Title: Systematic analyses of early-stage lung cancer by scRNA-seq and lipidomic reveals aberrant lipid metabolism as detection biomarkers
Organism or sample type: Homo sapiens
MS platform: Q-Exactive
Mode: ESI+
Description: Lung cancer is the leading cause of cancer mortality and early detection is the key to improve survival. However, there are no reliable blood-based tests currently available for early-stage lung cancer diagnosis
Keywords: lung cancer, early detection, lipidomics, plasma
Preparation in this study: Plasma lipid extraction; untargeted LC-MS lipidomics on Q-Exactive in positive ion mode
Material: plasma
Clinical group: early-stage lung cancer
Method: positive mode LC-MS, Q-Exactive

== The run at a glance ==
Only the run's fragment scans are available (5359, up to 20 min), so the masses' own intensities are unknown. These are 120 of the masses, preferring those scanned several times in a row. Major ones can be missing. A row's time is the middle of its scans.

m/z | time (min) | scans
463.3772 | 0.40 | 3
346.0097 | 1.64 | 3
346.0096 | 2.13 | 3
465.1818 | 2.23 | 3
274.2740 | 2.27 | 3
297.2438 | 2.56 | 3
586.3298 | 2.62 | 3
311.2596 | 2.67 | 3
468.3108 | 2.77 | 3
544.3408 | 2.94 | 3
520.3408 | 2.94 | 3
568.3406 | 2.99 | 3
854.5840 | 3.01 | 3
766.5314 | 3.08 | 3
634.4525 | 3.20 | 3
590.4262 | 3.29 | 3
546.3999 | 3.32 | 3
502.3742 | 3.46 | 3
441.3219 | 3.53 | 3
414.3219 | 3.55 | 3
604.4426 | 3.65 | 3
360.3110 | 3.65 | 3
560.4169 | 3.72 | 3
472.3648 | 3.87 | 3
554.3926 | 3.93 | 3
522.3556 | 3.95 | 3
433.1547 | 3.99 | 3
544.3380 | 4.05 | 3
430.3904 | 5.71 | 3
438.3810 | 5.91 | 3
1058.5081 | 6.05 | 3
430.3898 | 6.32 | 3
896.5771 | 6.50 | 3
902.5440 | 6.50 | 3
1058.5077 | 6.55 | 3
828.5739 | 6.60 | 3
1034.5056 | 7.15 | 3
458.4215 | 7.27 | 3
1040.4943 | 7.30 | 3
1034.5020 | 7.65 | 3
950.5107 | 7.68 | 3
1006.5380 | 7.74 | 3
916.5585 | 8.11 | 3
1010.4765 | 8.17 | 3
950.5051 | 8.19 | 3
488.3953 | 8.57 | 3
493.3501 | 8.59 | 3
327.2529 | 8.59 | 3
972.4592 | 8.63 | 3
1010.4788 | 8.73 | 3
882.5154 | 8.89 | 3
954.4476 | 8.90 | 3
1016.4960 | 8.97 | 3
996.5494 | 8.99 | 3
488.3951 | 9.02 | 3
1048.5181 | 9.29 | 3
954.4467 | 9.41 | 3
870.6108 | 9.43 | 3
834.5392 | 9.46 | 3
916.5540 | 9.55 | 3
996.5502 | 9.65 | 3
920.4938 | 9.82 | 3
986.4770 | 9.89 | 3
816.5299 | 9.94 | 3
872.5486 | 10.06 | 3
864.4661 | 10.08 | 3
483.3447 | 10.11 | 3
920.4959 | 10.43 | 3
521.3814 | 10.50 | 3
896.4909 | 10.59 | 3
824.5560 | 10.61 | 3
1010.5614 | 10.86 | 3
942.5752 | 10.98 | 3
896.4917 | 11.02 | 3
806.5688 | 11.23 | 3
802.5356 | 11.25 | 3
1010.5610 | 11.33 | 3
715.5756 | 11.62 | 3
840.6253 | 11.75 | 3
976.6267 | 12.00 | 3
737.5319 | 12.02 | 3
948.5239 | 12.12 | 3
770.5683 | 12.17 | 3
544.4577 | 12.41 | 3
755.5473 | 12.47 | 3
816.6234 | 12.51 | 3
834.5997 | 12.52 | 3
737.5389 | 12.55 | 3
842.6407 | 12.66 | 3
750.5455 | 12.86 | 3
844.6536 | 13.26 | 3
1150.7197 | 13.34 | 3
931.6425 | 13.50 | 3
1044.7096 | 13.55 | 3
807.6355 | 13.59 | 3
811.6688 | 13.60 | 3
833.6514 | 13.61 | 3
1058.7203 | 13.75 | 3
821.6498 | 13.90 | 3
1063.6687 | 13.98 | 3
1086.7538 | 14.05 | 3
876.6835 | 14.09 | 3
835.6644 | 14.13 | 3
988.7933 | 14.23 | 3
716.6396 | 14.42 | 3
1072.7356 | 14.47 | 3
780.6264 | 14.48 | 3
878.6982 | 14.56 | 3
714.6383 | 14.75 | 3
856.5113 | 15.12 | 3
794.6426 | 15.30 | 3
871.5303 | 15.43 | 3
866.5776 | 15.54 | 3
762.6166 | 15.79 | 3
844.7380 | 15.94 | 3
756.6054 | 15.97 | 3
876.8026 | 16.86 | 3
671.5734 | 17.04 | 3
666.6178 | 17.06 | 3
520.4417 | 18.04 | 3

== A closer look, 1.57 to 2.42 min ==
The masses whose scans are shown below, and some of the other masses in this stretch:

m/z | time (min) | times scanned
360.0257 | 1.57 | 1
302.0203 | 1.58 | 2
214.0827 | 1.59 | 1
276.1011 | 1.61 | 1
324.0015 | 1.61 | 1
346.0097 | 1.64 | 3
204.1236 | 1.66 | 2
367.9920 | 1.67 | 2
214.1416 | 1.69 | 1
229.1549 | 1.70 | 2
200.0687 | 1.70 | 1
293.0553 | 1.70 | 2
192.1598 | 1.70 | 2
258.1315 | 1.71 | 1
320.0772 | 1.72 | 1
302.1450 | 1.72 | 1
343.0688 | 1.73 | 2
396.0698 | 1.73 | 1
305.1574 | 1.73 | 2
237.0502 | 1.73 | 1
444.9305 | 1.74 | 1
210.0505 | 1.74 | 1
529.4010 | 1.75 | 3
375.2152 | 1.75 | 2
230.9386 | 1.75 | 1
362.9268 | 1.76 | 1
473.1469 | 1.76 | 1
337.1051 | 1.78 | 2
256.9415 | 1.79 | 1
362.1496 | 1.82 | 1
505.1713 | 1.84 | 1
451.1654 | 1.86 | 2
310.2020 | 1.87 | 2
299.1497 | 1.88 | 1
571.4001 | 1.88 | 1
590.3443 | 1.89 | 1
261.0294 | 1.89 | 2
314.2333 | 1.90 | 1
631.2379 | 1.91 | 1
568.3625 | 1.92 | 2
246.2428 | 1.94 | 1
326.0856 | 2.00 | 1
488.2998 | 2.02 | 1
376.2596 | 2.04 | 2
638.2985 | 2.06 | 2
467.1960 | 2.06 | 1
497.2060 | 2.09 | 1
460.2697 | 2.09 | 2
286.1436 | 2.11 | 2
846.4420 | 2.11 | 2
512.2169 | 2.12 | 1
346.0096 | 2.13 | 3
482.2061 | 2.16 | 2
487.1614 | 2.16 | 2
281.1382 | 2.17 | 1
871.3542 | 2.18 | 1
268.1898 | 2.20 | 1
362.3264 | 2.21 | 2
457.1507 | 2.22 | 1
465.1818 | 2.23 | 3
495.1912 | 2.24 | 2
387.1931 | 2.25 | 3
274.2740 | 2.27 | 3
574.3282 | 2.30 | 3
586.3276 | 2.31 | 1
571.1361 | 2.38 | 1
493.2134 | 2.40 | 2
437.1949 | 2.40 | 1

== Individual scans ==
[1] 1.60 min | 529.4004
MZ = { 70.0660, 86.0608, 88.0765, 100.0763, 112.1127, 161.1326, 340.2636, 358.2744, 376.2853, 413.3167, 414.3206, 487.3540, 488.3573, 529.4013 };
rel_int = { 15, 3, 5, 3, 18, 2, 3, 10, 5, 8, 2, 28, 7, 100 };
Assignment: [M]+ of Rocuronium (C32H53N2O4); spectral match. C=CC[N+]1(C2CC3C4CCC5CC(O)C(N6CCOCC6)CC5(C)C4CCC3(C)C2OC(C)=O)CCCC1

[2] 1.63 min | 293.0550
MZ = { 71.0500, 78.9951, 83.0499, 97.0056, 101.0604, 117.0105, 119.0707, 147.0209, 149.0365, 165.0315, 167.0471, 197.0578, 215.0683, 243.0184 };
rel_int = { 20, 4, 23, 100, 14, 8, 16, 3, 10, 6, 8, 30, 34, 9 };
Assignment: C7H19O8P2+; most likely C7H18O8P2 as [M+H]+. No structure assigned. Estimated probability 0.89. Likely class: Organic phosphonic acids and derivatives. A better scan would help confirm this.
Ranked candidates for C7H18O8P2 [M+H]+:
0.37 CP(=O)(O)OCC(CO)(CO)COP(C)(=O)O
0.63 none of these

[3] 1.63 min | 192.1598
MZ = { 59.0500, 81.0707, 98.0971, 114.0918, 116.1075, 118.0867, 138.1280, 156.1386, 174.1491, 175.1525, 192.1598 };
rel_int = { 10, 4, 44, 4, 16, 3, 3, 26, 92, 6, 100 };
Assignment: Neutral formula C9H21NO3 ([M+H]+); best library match Triisopropanolamine, SMILES CC(O)CN(CC(C)O)CC(C)O. Stereochemistry is not determined.

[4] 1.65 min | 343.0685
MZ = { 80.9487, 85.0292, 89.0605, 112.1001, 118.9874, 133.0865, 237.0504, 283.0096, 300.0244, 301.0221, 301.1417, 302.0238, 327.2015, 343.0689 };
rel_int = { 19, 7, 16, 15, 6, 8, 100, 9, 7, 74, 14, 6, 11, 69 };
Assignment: Precursor loses C3H6 to 301.0221. Small ions: 89.0605 C4H9O2+, 85.0292 C4H5O2+. Often a marker: 89.0605 (polyethylene glycol unit); isomers are possible. No confident formula. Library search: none.

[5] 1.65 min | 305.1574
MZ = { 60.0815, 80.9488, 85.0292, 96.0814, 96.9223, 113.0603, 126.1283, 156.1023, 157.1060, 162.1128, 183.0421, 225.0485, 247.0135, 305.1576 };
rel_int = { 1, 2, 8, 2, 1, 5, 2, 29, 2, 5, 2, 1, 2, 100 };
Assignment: Small ions: 126.1283 C8H16N+, 96.0814 C6H10N+, 85.0292 C4H5O2+. Often a marker: 85.0292 (the acylcarnitine marker); isomers are possible. No confident formula. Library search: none.

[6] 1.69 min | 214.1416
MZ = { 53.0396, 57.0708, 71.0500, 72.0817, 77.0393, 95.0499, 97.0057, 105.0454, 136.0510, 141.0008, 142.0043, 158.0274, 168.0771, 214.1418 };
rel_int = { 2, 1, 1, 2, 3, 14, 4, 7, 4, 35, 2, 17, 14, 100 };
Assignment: Comes out with scan 3, and the two masses fit one molecule, C9H21NO3, as [M+H]+ there and [M+Na]+ here. So this ion is probably C9H21NNaO3+.

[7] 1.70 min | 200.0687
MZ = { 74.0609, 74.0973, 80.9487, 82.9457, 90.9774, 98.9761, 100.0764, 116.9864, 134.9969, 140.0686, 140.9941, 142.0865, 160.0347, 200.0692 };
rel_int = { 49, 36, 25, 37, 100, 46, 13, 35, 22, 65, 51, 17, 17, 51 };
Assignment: Small ions: 74.0973 C4H12N+, 74.0609 C3H8NO+. No confident formula. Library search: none.

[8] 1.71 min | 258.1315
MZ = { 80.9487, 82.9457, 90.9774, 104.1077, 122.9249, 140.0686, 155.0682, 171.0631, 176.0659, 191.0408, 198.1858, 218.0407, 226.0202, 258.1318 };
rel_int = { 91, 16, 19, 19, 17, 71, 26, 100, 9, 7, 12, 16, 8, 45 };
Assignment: Tentative composition C10H21NNaO5+. Another ion of the same compound would help confirm this. Estimated probability 0.73.

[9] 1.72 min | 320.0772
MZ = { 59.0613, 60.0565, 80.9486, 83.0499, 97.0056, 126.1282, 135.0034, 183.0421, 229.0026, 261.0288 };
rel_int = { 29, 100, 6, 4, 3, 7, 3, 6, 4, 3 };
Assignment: Small ions: 59.0613 C2H7N2+. No confident formula. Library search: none.

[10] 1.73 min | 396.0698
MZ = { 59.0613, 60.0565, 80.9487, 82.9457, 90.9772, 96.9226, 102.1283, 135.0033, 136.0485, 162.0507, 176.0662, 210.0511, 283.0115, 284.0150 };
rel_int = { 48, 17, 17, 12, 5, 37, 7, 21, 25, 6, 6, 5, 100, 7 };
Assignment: Small ions: 102.1283 C6H16N+, 59.0613 C2H7N2+. No confident formula. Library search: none.

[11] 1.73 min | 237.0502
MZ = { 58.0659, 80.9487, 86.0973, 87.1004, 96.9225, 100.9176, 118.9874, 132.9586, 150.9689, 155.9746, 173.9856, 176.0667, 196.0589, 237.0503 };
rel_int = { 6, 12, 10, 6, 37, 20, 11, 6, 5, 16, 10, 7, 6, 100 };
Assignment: Small ions: 58.0659 C3H8N+. No confident formula. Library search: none.

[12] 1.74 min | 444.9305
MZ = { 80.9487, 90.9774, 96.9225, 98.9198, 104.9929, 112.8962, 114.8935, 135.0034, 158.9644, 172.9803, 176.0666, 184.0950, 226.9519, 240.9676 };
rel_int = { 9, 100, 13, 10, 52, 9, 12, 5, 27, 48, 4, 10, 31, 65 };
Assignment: Reads as inorganic or metal-containing ion. Estimated probability 0.80.

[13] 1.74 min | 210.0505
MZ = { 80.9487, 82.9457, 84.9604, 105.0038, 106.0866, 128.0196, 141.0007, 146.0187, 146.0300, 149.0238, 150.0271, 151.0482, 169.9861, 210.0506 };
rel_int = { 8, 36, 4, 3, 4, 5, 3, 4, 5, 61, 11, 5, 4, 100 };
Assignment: No confident formula. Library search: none.

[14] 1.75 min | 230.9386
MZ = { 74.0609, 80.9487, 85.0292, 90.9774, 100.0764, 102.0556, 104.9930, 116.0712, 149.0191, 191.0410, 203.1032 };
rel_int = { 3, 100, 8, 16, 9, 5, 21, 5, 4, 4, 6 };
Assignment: No confident formula. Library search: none.

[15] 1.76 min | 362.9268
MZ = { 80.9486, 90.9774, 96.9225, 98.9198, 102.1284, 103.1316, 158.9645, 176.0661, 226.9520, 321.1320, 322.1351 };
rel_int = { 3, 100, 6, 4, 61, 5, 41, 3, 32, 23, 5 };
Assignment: Reads as salt cluster ion. Estimated probability 0.80.

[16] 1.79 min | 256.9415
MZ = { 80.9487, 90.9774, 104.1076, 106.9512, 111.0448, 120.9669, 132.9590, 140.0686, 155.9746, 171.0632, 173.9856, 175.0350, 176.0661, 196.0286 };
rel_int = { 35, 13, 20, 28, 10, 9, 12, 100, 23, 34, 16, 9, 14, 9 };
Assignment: No confident formula. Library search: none.

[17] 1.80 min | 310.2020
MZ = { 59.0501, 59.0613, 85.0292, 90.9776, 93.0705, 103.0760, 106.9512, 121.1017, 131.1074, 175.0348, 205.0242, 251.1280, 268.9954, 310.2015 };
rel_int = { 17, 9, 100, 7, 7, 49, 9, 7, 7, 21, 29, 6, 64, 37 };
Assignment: acylcarnitine; CAR 10:3; C17H27NO4; [M+H]+.

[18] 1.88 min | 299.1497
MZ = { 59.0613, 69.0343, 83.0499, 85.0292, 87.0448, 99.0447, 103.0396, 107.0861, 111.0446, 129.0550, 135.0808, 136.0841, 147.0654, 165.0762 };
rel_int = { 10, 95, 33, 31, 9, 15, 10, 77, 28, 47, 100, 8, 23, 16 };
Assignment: C15H23O6+; most likely C15H22O6 as [M+H]+. No structure assigned. Estimated probability 0.98.
Ranked candidates for C15H22O6 [M+H]+:
0.14 Cc1ccc(C2OCC(O)C(C(O)C(O)CO)O2)cc1C
0.11 Cc1ccc(C2OC(CO)C(O)C(C(O)CO)O2)cc1C
0.05 Cc1ccc(C2OCC(O)C(C(O)C(O)CO)O2)c(C)c1
0.70 none of these

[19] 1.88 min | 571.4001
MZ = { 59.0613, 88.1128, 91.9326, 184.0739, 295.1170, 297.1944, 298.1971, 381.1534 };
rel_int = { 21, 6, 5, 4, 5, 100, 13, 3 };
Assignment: Small ions: 88.1128 C5H14N+, 59.0613 C2H7N2+. No confident formula. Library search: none.

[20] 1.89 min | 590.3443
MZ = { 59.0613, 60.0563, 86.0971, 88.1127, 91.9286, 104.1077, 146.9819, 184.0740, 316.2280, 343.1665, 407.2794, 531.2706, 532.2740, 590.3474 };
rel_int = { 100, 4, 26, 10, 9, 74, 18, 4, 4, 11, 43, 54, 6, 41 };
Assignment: Precursor loses C3H9N to 531.2706. C27H54NNaO9P+; most likely C27H54NO9P as [M+Na]+. No structure assigned. Estimated probability 0.91. Likely class: Glycerophospholipids. Another ion of the same compound would help confirm this.

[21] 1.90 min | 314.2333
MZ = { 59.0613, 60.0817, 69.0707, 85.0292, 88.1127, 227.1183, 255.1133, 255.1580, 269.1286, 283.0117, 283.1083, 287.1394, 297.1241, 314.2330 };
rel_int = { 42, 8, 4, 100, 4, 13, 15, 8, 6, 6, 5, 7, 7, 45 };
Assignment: acylcarnitine; CAR 10:1; C17H31NO4; [M+H]+.

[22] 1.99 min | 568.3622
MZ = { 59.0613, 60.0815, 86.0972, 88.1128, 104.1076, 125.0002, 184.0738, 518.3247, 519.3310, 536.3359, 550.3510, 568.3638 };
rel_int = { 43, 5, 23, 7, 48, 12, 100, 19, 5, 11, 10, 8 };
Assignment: Elutes with scan 20, and the two masses fit one molecule, C27H54NO9P, as [M+Na]+ there and [M+H]+ here. That would make the ion C27H55NO9P+.
Ranked candidates for C27H54NO9P [M+H]+:
0.14 COC(=O)CCCCCCCCCCCCCCCCC(=O)OCC(O)COP(=O)([O-])OCC[N+](C)(C)C (in silico)
0.86 none of these

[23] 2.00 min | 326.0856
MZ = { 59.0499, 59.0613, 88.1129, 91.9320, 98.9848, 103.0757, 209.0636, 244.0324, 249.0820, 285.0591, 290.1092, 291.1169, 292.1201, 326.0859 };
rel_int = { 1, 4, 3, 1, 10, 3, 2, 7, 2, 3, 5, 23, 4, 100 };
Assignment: C18H13ClFN3, seen as [M+H]+; assigned to Midazolam, Cc1ncc2n1-c1ccc(Cl)cc1C(c1ccccc1F)=NC2. Estimated probability 0.93.
Ranked candidates for C18H13ClFN3 [M+H]+:
0.93 Midazolam, Cc1ncc2n1-c1ccc(Cl)cc1C(c1ccccc1F)=NC2
0.07 none of these

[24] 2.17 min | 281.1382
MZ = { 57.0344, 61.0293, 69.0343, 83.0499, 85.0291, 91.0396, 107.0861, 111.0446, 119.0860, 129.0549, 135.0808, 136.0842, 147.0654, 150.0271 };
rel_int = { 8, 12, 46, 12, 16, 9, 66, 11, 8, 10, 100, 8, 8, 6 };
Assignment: Composition C15H21O5+; not identified further. Estimated probability 1.00.
Ranked candidates for C15H22O6 [M+H-H2O]+:
0.27 Cc1ccc(C2OC(CO)C(O)C(C(O)CO)O2)cc1C
0.09 Cc1ccc(C2OCC(O)C(C(O)C(O)CO)O2)cc1C
0.07 Cc1ccc(C2OCC(O)C(C(O)C(O)CO)O2)c(C)c1
0.57 none of these

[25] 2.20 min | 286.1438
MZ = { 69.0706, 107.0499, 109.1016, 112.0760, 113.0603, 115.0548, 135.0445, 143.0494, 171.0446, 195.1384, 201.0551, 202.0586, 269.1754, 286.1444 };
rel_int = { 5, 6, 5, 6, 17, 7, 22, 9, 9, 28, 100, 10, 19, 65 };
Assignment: Tentative: Piperine (C17H19NO3, [M+H]+), O=C(C=CC=Cc1ccc2c(c1)OCO2)N1CCCCC1, or a close isomer. Compound class: Alkaloids and derivatives.

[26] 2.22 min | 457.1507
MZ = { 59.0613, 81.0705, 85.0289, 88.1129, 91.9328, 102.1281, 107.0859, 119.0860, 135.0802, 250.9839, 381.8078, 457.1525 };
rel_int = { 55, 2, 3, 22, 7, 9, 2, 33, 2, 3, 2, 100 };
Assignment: Small ions: 119.0860 C9H11+, 102.1281 C6H16N+, 88.1129 C5H14N+, 59.0613 C2H7N2+. Ranked ion formulas (unconfirmed): C25H21N4O5+, score 0.09. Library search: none.

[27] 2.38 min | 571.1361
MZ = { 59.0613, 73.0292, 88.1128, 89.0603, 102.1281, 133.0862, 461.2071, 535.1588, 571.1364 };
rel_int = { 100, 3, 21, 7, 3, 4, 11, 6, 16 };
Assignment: Small ions: 89.0603 C4H9O2+, 88.1128 C5H14N+, 59.0613 C2H7N2+. No confident formula. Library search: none.

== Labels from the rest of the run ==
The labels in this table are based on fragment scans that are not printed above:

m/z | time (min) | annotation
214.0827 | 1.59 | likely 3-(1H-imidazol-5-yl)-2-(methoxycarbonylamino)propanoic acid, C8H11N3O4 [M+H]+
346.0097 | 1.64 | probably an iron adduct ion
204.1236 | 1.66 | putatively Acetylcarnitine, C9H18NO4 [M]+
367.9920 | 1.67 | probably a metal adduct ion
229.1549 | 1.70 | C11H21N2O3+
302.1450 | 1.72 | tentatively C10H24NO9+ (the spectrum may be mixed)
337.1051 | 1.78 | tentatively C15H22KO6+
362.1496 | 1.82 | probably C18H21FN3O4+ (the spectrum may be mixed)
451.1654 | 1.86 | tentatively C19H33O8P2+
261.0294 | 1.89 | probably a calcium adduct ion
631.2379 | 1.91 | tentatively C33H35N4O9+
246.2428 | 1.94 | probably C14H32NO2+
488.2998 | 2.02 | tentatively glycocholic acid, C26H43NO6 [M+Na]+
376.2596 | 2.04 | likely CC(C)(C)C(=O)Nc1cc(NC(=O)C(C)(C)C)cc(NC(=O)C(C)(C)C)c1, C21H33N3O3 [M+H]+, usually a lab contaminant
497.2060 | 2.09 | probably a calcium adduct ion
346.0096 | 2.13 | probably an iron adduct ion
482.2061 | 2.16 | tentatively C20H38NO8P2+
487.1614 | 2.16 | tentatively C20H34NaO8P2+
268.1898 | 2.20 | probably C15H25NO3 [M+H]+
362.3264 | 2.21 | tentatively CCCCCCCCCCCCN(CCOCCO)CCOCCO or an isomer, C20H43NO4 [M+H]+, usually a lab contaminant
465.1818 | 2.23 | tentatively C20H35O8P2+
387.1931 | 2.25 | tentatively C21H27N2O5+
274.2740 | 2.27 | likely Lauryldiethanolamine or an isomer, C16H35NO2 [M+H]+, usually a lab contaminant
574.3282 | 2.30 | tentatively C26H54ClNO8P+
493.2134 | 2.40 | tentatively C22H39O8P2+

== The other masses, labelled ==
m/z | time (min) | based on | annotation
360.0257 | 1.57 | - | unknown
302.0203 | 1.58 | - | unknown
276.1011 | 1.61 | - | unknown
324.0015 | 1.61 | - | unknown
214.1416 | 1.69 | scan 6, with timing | probably [M+Na]+ of the molecule that gives 192.1598 (putatively Triisopropanolamine), usually a lab contaminant
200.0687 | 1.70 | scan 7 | unknown
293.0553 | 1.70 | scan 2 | probably C7H18O8P2 [M+H]+
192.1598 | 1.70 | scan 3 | putatively Triisopropanolamine, C9H21NO3 [M+H]+, usually a lab contaminant
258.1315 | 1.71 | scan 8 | tentatively C10H21NNaO5+
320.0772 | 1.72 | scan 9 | unknown
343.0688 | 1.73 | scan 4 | unknown
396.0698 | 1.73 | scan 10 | unknown
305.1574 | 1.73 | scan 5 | unknown
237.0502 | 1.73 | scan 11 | unknown
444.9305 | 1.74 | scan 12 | probably an inorganic or metal-containing ion
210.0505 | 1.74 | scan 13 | unknown
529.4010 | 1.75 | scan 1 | putatively Rocuronium, C32H53N2O4 [M]+
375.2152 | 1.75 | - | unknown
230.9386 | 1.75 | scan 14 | unknown
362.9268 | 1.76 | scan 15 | probably a salt cluster ion
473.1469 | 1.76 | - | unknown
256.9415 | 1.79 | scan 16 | unknown
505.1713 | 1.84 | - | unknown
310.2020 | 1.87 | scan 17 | CAR 10:3, C17H27NO4 [M+H]+
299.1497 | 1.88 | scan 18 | probably C15H22O6 [M+H]+
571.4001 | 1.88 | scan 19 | unknown
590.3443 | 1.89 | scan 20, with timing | probably [M+Na]+ of the molecule that gives 568.3625 (C27H54NO9P)
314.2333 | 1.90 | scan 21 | CAR 10:1, C17H31NO4 [M+H]+
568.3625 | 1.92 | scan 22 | probably C27H54NO9P [M+H]+
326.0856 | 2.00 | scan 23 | Midazolam, C18H13ClFN3 [M+H]+
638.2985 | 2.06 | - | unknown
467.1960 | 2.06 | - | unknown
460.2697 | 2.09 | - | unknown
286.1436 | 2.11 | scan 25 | tentatively Piperine or an isomer, C17H19NO3 [M+H]+
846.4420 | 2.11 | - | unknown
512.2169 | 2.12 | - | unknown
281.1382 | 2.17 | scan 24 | C15H21O5+
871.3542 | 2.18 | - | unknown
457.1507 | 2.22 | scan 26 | unknown
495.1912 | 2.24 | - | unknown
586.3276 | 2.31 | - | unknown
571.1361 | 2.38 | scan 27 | unknown
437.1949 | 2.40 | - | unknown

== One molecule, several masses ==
- At 1.70 min, 2 masses probably come from one molecule, putatively Triisopropanolamine (C9H21NO3), usually a lab contaminant: 192.1598 [M+H]+ and 214.1416 [M+Na]+.
- At 1.92 min, 2 masses probably come from one molecule, C27H54NO9P: 568.3625 [M+H]+ and 590.3443 [M+Na]+.